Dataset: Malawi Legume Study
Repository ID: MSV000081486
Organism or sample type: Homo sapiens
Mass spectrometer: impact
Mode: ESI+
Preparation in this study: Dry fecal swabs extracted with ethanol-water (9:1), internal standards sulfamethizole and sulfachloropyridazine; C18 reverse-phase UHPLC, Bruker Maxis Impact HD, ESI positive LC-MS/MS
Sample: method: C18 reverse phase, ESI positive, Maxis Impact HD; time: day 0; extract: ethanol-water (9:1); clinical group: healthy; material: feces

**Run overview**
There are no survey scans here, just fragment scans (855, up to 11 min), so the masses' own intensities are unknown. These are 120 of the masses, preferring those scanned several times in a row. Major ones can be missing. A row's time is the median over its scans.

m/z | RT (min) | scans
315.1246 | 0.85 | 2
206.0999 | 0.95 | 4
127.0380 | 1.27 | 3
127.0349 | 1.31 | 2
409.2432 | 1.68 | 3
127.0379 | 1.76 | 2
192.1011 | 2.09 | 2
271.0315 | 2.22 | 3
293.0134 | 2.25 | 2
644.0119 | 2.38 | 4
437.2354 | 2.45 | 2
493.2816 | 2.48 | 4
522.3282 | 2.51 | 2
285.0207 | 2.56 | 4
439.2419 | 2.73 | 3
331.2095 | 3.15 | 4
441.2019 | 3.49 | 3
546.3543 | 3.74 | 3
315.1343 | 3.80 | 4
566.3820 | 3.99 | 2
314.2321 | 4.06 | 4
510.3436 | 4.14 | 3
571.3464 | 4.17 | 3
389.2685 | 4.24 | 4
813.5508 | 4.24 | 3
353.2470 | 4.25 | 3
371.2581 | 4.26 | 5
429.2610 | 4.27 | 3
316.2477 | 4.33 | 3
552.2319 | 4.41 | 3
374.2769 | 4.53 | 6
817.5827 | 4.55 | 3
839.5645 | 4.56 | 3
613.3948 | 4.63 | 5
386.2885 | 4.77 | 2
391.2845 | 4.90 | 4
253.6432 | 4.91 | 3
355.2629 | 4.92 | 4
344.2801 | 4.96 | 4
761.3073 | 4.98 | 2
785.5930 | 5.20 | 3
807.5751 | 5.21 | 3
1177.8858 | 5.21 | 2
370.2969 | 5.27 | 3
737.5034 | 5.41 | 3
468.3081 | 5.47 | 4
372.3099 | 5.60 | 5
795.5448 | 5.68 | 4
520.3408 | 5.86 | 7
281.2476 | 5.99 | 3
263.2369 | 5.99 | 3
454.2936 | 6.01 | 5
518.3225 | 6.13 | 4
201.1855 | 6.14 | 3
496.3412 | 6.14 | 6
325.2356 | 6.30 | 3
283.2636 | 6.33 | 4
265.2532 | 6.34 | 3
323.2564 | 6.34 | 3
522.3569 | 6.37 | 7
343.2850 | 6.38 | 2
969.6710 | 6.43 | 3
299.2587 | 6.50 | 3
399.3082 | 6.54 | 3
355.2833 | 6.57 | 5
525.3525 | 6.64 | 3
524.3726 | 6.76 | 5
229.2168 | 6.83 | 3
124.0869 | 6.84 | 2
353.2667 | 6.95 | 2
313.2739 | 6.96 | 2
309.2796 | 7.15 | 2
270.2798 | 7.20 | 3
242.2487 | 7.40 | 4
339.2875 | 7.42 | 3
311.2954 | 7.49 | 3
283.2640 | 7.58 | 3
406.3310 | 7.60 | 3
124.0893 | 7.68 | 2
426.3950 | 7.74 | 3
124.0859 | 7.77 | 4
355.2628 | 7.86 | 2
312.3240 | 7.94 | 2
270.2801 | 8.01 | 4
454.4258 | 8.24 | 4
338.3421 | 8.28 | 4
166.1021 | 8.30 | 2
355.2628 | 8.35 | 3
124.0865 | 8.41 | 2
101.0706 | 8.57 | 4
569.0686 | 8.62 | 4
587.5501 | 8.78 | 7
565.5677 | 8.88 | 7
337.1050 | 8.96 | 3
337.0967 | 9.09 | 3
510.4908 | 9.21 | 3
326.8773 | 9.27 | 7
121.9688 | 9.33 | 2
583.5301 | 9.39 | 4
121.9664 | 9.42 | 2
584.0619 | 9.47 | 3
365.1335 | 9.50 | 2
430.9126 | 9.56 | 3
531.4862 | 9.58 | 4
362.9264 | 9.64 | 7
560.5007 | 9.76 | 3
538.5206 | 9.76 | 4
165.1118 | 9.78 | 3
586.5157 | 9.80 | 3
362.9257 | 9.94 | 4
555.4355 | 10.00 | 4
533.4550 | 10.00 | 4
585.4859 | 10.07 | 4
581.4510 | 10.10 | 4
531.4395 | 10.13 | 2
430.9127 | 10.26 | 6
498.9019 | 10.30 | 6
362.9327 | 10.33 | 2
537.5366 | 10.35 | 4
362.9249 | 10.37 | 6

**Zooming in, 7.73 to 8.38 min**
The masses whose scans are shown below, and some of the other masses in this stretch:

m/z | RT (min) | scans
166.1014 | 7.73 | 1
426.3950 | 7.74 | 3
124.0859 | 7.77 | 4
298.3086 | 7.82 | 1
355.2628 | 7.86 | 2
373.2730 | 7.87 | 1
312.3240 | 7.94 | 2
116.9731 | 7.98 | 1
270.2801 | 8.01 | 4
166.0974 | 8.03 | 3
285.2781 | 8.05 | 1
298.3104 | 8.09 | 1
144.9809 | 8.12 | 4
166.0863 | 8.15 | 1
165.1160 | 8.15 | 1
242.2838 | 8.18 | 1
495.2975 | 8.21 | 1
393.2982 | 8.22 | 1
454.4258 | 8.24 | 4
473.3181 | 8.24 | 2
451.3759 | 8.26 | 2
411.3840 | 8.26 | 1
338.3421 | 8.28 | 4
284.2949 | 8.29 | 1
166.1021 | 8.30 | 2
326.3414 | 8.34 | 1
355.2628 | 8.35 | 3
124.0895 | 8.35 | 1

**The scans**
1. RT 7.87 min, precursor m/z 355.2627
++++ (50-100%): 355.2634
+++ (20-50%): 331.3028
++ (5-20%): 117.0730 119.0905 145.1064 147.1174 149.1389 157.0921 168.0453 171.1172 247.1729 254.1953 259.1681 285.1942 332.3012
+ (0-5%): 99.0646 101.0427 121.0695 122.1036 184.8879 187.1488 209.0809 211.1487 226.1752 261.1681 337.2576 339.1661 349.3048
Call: Ion formula C24H35O2+; adduct and structure open. A better scan would help confirm this.

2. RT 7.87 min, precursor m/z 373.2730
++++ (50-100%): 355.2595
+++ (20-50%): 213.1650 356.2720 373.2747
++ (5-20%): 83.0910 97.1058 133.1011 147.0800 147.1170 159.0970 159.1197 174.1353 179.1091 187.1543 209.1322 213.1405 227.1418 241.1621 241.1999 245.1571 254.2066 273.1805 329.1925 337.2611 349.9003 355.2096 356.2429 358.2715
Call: Likely formula C24H36O3 ([M+H]+, ion C24H37O3+).

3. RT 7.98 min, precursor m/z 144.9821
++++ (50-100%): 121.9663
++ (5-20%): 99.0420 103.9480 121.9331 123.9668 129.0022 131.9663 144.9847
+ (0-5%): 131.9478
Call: Likely inorganic or metal-containing ion. (p = 0.80)

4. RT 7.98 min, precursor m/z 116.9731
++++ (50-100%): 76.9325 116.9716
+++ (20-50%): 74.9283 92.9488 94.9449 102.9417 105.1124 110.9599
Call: Likely inorganic or metal-containing ion. (p = 0.65)

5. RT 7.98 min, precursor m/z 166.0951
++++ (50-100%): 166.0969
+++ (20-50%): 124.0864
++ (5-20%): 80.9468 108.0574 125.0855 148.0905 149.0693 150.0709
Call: Ion formula C6H13N3NaO+; adduct and structure open. A better scan would help confirm this.

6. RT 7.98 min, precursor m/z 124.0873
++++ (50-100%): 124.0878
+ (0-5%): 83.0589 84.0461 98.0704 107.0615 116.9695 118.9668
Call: Ion formula C6H10N3+; adduct and structure open. A better scan would help confirm this.

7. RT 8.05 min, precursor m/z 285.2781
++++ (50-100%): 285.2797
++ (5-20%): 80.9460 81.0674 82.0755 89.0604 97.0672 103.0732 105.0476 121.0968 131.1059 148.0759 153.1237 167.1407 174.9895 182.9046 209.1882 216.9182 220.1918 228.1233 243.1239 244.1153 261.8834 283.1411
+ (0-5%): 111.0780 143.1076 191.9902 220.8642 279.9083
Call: Tentative composition C18H37O2+.

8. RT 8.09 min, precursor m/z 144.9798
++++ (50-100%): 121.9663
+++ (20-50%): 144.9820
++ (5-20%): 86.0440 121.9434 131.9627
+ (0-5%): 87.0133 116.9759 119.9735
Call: Likely inorganic or metal-containing ion. (p = 0.80)

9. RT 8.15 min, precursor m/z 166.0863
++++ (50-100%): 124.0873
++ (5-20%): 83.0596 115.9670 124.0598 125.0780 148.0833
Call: Ion formula C9H12NO2+; adduct and structure open. A better scan would help confirm this.

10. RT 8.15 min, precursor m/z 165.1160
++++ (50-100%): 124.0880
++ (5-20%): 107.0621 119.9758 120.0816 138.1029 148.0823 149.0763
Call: Low-mass fragments fit 120.0816 C8H10N+.

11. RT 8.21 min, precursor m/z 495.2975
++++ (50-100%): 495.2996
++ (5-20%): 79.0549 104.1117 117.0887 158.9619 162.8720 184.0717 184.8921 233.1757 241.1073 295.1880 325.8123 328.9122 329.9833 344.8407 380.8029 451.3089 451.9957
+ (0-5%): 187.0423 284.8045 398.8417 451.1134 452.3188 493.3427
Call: Precursor loses CO2 to 451.3089. Low-mass fragments fit 79.0549 C6H7+.

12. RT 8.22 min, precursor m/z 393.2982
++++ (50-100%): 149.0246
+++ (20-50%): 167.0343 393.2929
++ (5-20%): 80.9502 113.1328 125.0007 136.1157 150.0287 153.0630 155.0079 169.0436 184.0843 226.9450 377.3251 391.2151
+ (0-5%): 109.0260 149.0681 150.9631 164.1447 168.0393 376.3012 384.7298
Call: Tentative composition C24H41O4+. A better scan would help confirm this. (p = 0.84).
Peaks:
- 113.1328 C8H17+
- 149.0246 C8H5O3+
- 167.0343 C8H7O4+

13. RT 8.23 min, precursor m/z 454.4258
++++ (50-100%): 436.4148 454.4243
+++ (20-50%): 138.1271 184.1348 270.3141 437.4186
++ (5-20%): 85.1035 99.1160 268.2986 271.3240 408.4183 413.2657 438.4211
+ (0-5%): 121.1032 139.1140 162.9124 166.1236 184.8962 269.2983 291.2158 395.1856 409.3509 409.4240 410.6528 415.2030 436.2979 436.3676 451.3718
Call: Ion formula C28H56NO3+; adduct and structure open. A better scan would help confirm this.

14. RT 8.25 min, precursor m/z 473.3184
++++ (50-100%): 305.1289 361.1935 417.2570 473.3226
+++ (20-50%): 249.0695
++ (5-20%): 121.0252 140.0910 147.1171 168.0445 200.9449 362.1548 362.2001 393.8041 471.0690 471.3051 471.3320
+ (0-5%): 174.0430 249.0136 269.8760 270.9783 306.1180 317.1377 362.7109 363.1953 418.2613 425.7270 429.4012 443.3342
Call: Likely formula C29H45O3P ([M+H]+, ion C29H46O3P+). (p = 0.90). Likely class: Benzene and substituted derivatives.
Peaks:
- 147.1171 C11H15+
- 361.1935 C21H30O3P+
- 362.2001 C21H31O3P+•
- 417.2570 C25H38O3P+
- 473.3226 precursor
Ranked candidates for C29H45O3P [M+H]+:
- CC(C)(C)c1ccc(OP(C)(=O)Oc2ccc(C(C)(C)C)cc2C(C)(C)C)c(C(C)(C)C)c1, p=0.25
- bis(2,4-ditert-butylphenyl) methyl phosphite, COP(Oc1ccc(C(C)(C)C)cc1C(C)(C)C)Oc1ccc(C(C)(C)C)cc1C(C)(C)C, p=0.14
- Cc1cc(C(C)(C)C)c(OP(O)Oc2ccc(C(C)(C)C)cc2C(C)(C)C)c(C(C)(C)C)c1, p=0.11
- not listed, p=0.50

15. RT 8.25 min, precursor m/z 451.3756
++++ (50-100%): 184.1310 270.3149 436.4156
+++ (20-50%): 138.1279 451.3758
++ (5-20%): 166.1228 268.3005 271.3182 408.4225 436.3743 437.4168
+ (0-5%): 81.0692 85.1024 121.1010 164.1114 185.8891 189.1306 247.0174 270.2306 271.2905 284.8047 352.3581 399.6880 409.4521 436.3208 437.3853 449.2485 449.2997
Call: Ion formula C26H52NaO4+; adduct and structure open. This ion alone may not settle the call. Some main peaks are unassigned, so the spectrum may be mixed.

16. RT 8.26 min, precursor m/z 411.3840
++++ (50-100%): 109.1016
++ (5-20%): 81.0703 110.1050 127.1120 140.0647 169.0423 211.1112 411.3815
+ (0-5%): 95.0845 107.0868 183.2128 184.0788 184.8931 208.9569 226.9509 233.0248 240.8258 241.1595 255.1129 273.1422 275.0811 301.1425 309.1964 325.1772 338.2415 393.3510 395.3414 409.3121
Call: Likely formula C26H50O3 ([M+H]+, ion C26H51O3+). A better scan would help confirm this. (p = 0.71).
Peaks:
- 81.0703 C6H9+
- 109.1016 C8H13+
- 127.1120 C8H15O+
- 411.3815 precursor
Ranked candidates for C26H50O3 [M+H]+:
- 4-(oxolan-2-yl)butan-2-yl octadecanoate, CCCCCCCCCCCCCCCCCC(=O)OC(C)CCC1CCCO1, p=0.12
- octyl (Z,12R)-12-hydroxyoctadec-9-enoate, CCCCCCCCOC(=O)CCCCCCCC=CCC(O)CCCCCC, p=0.03
- not listed, p=0.85

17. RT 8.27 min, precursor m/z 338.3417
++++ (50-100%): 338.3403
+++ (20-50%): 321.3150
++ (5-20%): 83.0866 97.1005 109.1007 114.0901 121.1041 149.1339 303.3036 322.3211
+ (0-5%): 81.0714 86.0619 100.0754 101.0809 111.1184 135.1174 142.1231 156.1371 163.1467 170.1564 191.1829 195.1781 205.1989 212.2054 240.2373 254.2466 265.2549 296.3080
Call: Precursor loses NH3 to 321.3150. Low-mass fragments fit 135.1174 C10H15+, 83.0866 C6H11+.

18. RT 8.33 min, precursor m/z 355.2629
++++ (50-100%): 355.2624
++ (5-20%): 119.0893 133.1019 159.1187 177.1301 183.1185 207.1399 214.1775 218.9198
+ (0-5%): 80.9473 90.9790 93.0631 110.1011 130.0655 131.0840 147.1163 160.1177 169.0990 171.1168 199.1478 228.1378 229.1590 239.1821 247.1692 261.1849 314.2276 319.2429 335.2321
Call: Tentative composition C24H35O2+.

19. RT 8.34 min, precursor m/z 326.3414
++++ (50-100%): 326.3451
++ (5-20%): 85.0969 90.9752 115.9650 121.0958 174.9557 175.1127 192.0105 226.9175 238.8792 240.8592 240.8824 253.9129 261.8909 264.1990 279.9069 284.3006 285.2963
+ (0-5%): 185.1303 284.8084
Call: Tentative composition C21H44NO+. A better scan would help confirm this.

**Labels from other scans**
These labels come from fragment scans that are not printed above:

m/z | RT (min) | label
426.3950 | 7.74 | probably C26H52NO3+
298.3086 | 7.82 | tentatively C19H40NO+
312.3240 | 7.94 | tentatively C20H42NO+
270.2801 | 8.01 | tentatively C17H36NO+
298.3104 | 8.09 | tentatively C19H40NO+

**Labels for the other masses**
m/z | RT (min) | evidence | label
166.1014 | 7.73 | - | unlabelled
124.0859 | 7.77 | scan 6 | probably C6H10N3+
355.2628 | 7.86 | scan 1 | probably C24H35O2+
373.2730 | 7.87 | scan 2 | probably C24H36O3 [M+H]+
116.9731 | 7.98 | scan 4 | probably an inorganic or metal-containing ion
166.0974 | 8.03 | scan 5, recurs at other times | probably C6H13N3NaO+ (perhaps background, or a peak's tail)
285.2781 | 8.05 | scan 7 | tentatively C18H37O2+
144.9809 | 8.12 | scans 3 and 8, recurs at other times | probably an inorganic or metal-containing ion (perhaps background, or a peak's tail)
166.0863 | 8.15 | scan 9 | probably C9H12NO2+
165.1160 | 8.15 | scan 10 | unlabelled
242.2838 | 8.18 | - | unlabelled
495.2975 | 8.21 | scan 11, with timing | probably [M+Na]+ of the molecule that gives 473.3181 (C29H45O3P)
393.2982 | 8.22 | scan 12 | tentatively C24H41O4+
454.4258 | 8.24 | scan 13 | probably C28H56NO3+
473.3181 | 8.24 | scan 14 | probably C29H45O3P [M+H]+
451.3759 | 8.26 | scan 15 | probably C26H52NaO4+ (the spectrum may be mixed)
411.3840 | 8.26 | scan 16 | probably C26H50O3 [M+H]+
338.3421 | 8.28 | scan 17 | unlabelled
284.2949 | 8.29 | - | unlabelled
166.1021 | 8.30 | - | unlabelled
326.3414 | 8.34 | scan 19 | tentatively C21H44NO+
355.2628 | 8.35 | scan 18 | tentatively C24H35O2+
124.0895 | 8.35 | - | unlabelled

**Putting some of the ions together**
- At 8.24 min, 2 masses probably come from one molecule, C29H45O3P: 473.3181 [M+H]+ and 495.2975 [M+Na]+.